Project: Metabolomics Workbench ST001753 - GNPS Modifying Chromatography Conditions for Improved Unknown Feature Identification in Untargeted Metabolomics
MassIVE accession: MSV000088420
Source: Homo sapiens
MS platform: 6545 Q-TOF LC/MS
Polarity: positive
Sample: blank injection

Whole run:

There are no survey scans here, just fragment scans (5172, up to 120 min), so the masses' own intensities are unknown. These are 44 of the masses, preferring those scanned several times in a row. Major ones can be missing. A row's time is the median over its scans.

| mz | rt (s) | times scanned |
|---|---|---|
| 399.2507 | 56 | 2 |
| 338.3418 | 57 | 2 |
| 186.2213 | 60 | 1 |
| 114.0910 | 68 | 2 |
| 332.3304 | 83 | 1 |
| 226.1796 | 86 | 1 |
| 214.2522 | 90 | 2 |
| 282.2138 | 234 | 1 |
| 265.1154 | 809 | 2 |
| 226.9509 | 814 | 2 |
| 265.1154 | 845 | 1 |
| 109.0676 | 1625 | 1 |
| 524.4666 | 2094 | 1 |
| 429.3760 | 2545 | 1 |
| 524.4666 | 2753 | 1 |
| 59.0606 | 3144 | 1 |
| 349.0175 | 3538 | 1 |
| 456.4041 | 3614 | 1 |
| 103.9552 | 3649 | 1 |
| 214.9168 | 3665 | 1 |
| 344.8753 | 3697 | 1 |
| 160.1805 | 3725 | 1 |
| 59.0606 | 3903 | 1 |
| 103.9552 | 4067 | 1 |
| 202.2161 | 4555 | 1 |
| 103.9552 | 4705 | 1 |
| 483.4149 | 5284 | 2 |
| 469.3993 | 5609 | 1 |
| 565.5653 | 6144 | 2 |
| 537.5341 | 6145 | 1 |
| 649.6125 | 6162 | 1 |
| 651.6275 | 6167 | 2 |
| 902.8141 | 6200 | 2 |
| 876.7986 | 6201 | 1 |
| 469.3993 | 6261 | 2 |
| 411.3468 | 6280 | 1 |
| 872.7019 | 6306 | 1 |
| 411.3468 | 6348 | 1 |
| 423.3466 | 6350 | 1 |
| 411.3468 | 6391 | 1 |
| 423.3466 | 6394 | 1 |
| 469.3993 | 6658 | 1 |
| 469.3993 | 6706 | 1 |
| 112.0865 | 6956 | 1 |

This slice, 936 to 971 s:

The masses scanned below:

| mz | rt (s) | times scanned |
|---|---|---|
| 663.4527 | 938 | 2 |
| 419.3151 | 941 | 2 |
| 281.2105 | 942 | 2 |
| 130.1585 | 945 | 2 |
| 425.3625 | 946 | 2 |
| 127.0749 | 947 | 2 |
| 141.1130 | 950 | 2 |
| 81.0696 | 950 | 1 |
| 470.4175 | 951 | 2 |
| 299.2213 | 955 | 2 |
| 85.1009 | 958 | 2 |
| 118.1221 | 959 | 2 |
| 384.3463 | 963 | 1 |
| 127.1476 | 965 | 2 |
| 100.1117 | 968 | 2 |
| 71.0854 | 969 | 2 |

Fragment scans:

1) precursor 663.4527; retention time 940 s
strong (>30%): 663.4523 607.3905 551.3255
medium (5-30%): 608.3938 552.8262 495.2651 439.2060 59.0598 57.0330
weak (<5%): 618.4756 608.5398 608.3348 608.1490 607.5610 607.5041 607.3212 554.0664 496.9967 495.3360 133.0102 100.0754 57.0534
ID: Best structure, with high confidence: Tris(2,4-di-tert-butylphenyl)phosphate, CC(C)(C)c1ccc(OP(=O)(Oc2ccc(C(C)(C)C)cc2C(C)(C)C)Oc2ccc(C(C)(C)C)cc2C(C)(C)C)c(C(C)(C)C)c1 (C42H63O4P, [M+H]+).
Annotated peaks:
663.4523 C42H64O4P+ (precursor)
607.3905 C38H56O4P+ loss of C4H8
551.3255 C34H48O4P+ loss of C8H16
495.2651 C30H40O4P+ loss of C12H24
439.2060 C26H32O4P+
57.0330 C3H5O+
Chance of each structure for C42H63O4P [M+H]+:
Tris(2,4-di-tert-butylphenyl)phosphate, CC(C)(C)c1ccc(OP(=O)(Oc2ccc(C(C)(C)C)cc2C(C)(C)C)Oc2ccc(C(C)(C)C)cc2C(C)(C)C)c(C(C)(C)C)c1 (0.91)
something else (0.09)

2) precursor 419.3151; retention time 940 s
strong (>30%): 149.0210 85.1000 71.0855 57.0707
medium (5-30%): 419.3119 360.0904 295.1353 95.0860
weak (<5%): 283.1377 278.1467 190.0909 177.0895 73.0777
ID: Tentative composition C26H43O4+. This spectrum alone may not be enough to confirm it.
Annotated peaks:
419.3119 C26H43O4+ (precursor)
95.0860 C7H11+
71.0855 C5H11+
57.0707 C4H9+

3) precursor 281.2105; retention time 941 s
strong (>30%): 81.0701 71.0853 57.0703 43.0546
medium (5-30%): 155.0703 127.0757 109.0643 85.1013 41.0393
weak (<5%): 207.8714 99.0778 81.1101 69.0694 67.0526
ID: The ion is C17H29O3+.
Annotated peaks:
155.0703 C8H11O3+ loss of C9H18
127.0757 C7H11O2+ loss of C10H18O
109.0643 C7H9O+ loss of C10H20O2
85.1013 C6H13+ loss of C11H16O3
81.0701 C6H9+
71.0853 C5H11+
57.0703 C4H9+
43.0546 C3H7+
41.0393 C3H5+

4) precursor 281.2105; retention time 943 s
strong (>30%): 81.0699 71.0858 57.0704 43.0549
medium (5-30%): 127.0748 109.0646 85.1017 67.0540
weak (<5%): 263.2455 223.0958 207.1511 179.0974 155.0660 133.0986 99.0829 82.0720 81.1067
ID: The ion is C17H29O3+.
Annotated peaks:
127.0748 C7H11O2+ loss of C10H18O
109.0646 C7H9O+ loss of C10H20O2
85.1017 C6H13+ loss of C11H16O3
81.0699 C6H9+
71.0858 C5H11+
67.0540 C5H7+
57.0704 C4H9+
43.0549 C3H7+

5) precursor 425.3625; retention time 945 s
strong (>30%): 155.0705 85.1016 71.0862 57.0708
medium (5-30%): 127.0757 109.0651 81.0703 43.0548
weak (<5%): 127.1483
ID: [M+H]+, C26H48O4, CC(C)CCCCCCOC(=O)C1CCCCC1C(=O)OCCCCCCC(C)C, DINCH [level 2].
Annotated peaks:
155.0705 C8H11O3+
127.1483 C9H19+ (*CCCCCCC(C)C)
127.0757 C7H11O2+
109.0651 C7H9O+
85.1016 C6H13+ (*CCCC(C)C)
81.0703 C6H9+
71.0862 C5H11+ (*CCC(C)C)
57.0708 C4H9+ (*CC(C)C)

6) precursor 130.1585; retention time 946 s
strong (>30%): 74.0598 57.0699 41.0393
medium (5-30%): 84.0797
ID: The ion is C8H20N+.
Annotated peaks:
57.0699 C4H9+ loss of C4H11N
41.0393 C3H5+

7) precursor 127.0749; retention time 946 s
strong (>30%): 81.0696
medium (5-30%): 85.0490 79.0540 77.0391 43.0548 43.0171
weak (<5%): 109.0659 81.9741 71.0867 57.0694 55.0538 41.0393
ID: The ion is C7H11O2+.
Annotated peaks:
81.0696 C6H9+ loss of CH2O2
79.0540 C6H7+ loss of CH4O2
77.0391 C6H5+
43.0548 C3H7+ loss of C4H4O2
43.0171 C2H3O+ loss of C5H8O

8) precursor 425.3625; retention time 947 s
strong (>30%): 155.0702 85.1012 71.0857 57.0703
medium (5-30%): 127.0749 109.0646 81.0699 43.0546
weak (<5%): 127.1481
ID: C26H48O4, seen as [M+H]+. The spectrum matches DINCH, CC(C)CCCCCCOC(=O)C1CCCCC1C(=O)OCCCCCCC(C)C (MSI level 2).
Annotated peaks:
155.0702 C8H11O3+
127.1481 C9H19+ (*CCCCCCC(C)C)
127.0749 C7H11O2+
109.0646 C7H9O+
85.1012 C6H13+ (*CCCC(C)C)
81.0699 C6H9+
71.0857 C5H11+ (*CCC(C)C)
57.0703 C4H9+ (*CC(C)C)

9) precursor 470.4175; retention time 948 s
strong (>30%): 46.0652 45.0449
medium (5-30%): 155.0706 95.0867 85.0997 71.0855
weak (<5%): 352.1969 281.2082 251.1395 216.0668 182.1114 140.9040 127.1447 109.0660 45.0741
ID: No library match. Formula: undetermined. Low-mass fragments fit 95.0867 C7H11+, 71.0855 C5H11+, 46.0652 C2H8N+.

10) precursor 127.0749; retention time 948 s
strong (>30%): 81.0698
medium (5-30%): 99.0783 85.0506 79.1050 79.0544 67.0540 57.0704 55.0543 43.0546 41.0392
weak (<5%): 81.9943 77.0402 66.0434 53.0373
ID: C7H11O2+; most likely C7H10O2 as [M+H]+. No structure assigned.
Annotated peaks:
81.0698 C6H9+ loss of CH2O2
79.0544 C6H7+ loss of CH4O2
67.0540 C5H7+ loss of C2H4O2
57.0704 C4H9+ loss of C3H2O2
55.0543 C4H7+ loss of C3H4O2
43.0546 C3H7+ loss of C4H4O2
41.0392 C3H5+ loss of C4H6O2

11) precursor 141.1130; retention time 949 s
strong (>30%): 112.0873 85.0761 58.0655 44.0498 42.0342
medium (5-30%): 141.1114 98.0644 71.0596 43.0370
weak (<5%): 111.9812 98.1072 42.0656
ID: Level 2: Methenamine | C6H12N4 | [M+H]+ | C1N2CN3CN1CN(C2)C3.
Annotated peaks:
112.0873 C5H10N3+ loss of CH3N
85.0761 C4H9N2+ loss of C2H4N2
71.0596 C3H7N2+ loss of C3H6N2
58.0655 C3H8N+ loss of C3H5N3
44.0498 C2H6N+ loss of C4H7N3
42.0342 C2H4N+ loss of C4H9N3

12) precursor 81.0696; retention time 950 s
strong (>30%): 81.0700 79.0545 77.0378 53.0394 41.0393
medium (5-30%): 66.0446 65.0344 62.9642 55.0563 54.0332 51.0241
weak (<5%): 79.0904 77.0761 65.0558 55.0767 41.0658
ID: The ion is C6H9+. May be an in-source fragment.
Annotated peaks:
81.0700 C6H9+ (precursor)
53.0394 C4H5+ loss of C2H4
41.0393 C3H5+ loss of C3H4

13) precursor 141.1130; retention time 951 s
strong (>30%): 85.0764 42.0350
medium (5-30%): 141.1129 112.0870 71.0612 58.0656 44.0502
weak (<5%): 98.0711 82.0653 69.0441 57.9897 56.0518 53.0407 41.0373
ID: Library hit: Methenamine; C6H12N4; [M+H]+; C1N2CN3CN1CN(C2)C3.
Annotated peaks:
141.1129 C6H13N4+ (precursor)
112.0870 C5H10N3+ loss of CH3N
98.0711 C4H8N3+ loss of C2H5N
85.0764 C4H9N2+ loss of C2H4N2
71.0612 C3H7N2+ loss of C3H6N2
69.0441 C3H5N2+ loss of C3H8N2
58.0656 C3H8N+ loss of C3H5N3
44.0502 C2H6N+ loss of C4H7N3

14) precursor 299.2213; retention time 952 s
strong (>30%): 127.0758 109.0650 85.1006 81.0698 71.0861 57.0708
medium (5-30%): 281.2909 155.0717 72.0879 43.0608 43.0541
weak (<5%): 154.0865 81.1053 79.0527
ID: C17H31O4+; most likely C17H30O4 as [M+H]+. No structure assigned.
Annotated peaks:
127.0758 C7H11O2+ loss of C10H20O2
109.0650 C7H9O+ loss of C10H22O3
85.1006 C6H13+
81.0698 C6H9+
71.0861 C5H11+
57.0708 C4H9+
43.0541 C3H7+
Chance of each structure for C17H30O4 [M+H]+:
2-(7-methyloctoxycarbonyl)cyclohexane-1-carboxylic acid, CC(C)CCCCCCOC(=O)C1CCCCC1C(=O)O (in silico) (0.07)
Mono-isononyl-cyclohexane-1,2-dicarboxylate, CCCCC(C)CCCOC(=O)C1CCCCC1C(=O)O (0.05)
something else (0.88)

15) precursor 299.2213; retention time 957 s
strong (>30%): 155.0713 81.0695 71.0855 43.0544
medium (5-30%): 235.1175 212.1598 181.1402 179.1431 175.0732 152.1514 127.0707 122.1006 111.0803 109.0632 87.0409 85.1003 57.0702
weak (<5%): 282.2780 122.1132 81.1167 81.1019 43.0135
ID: C17H31O4+; most likely C17H30O4 as [M+H]+. No structure assigned.
Annotated peaks:
179.1431 C12H19O+ loss of C5H12O3
155.0713 C8H11O3+ loss of C9H20O
111.0803 C7H11O+ loss of C10H20O3
85.1003 C6H13+
81.0695 C6H9+
71.0855 C5H11+
57.0702 C4H9+
43.0544 C3H7+
Chance of each structure for C17H30O4 [M+H]+:
2-(7-methyloctoxycarbonyl)cyclohexane-1-carboxylic acid, CC(C)CCCCCCOC(=O)C1CCCCC1C(=O)O (in silico) (0.07)
Mono-isononyl-cyclohexane-1,2-dicarboxylate, CCCCC(C)CCCOC(=O)C1CCCCC1C(=O)O (0.05)
something else (0.88)

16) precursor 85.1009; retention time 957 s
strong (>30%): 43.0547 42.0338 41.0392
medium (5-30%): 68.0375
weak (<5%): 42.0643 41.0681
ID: The ion is C6H13+. May be an in-source fragment.
Annotated peaks:
43.0547 C3H7+ loss of C3H6
41.0392 C3H5+ loss of C3H8

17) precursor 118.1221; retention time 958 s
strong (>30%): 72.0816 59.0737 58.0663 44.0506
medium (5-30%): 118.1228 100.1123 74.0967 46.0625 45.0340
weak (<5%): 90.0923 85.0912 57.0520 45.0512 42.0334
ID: Formula C6H15NO, ion [M+H]+. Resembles N,N-Diethylethanolamine (CCN(CC)CCO) but not peak for peak; possibly an isomer.
Annotated peaks:
118.1228 C6H16NO+ (precursor)
100.1123 C6H14N+ loss of H2O
74.0967 C4H12N+ loss of C2H4O
72.0816 C4H10N+ loss of C2H6O
58.0663 C3H8N+ loss of C3H8O
45.0340 C2H5O+ loss of C4H11N
44.0506 C2H6N+ loss of C4H10O

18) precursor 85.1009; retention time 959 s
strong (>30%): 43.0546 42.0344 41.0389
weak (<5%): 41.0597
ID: The ion is C6H13+. May be an in-source fragment.
Annotated peaks:
43.0546 C3H7+ loss of C3H6
41.0389 C3H5+ loss of C3H8

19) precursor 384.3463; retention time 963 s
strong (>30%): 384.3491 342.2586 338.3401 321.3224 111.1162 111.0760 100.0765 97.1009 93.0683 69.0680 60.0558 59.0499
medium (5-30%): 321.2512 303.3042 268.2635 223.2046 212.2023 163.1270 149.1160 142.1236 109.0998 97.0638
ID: C23H46NO3+; most likely C23H45NO3 as [M+H]+. No structure assigned.
Annotated peaks:
384.3491 C23H46NO3+ (precursor)
338.3401 C22H44NO+ loss of CH2O2
303.3042 C22H39+
268.2635 C17H34NO+ loss of C6H12O2
223.2046 C15H27O+ loss of C8H19NO2
212.2023 C13H26NO+ loss of C10H20O2
142.1236 C8H16NO+
111.1162 C8H15+
100.0765 C5H10NO+
97.1009 C7H13+
97.0638 C6H9O+
59.0499 C3H7O+
Chance of each structure for C23H45NO3 [M+H]+:
23-amino-23-oxotricosanoic acid, NC(=O)CCCCCCCCCCCCCCCCCCCCCC(=O)O (0.15)
something else (0.85)

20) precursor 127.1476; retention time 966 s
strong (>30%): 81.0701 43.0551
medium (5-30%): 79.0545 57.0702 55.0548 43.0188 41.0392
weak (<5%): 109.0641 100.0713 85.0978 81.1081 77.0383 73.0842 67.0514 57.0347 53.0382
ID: The ion is C9H19+. Some main peaks are unassigned, so the spectrum may be mixed.

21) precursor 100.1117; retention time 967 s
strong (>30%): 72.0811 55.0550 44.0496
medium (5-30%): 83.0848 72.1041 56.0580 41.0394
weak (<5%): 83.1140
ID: C6H14N+; most likely C6H13N as [M+H]+. No structure assigned.
Annotated peaks:
83.0848 C6H11+ loss of NH3
72.0811 C4H10N+ loss of C2H4
55.0550 C4H7+ loss of C2H7N
44.0496 C2H6N+ loss of C4H8
41.0394 C3H5+ loss of C3H9N
Chance of each structure for C6H13N [M+H]+:
Cyclohexylamine, NC1CCCCC1 (0.15)
CC1CCCCN1 (0.07)
something else (0.78)

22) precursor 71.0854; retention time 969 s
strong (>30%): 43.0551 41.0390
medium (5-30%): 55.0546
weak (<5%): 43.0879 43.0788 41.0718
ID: The ion is C5H11+. This scan alone may not settle the call.
Annotated peaks:
55.0546 C4H7+ loss of CH4
43.0551 C3H7+ loss of C2H4
41.0390 C3H5+ loss of C2H6

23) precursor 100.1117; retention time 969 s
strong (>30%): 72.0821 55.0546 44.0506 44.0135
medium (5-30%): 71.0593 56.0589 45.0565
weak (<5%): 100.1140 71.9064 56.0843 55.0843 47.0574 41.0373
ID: C6H14N+; most likely C6H13N as [M+H]+. No structure assigned. This scan alone may not settle the call.
Annotated peaks:
55.0546 C4H7+ loss of C2H7N
44.0506 C2H6N+ loss of C4H8
Chance of each structure for C6H13N [M+H]+:
Cyclohexylamine, NC1CCCCC1 (0.14)
CC1CCCCN1 (0.06)
something else (0.80)

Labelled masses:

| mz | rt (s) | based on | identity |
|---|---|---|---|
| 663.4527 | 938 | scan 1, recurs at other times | Tris(2,4-di-tert-butylphenyl)phosphate, C42H63O4P [M+H]+, usually a lab contaminant (perhaps background, or a peak's tail) |
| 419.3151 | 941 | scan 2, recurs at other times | tentatively C26H43O4+ (perhaps background, or a peak's tail) |
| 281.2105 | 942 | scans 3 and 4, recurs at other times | C17H29O3+ (perhaps background, or a peak's tail) |
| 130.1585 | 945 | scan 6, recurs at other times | C8H20N+ (perhaps background, or a peak's tail) |
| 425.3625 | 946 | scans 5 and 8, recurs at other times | putatively DINCH, C26H48O4 [M+H]+, usually a lab contaminant (perhaps background, or a peak's tail) |
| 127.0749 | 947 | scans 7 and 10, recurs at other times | probably C7H10O2 [M+H]+ (perhaps background, or a peak's tail) |
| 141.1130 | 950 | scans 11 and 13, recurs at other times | putatively Methenamine, C6H12N4 [M+H]+, usually a lab contaminant (perhaps background, or a peak's tail) |
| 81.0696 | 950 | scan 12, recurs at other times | probably C6H9+ (perhaps background, or a peak's tail) |
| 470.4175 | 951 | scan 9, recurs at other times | unknown (perhaps background, or a peak's tail) |
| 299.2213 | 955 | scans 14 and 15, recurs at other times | probably C17H30O4 [M+H]+ (perhaps background, or a peak's tail) |
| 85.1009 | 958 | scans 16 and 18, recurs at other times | C6H13+ (perhaps background, or a peak's tail) |
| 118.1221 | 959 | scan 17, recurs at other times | tentatively N,N-Diethylethanolamine or an isomer, C6H15NO [M+H]+, usually a lab contaminant (perhaps background, or a peak's tail) |
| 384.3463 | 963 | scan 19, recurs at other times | probably C23H45NO3 [M+H]+ (perhaps background, or a peak's tail) |
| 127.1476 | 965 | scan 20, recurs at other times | probably C9H19+ (the spectrum may be mixed) (perhaps background, or a peak's tail) |
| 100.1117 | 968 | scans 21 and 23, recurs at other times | probably C6H13N [M+H]+ (perhaps background, or a peak's tail) |
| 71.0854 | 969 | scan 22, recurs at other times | probably C5H11+ (perhaps background, or a peak's tail) |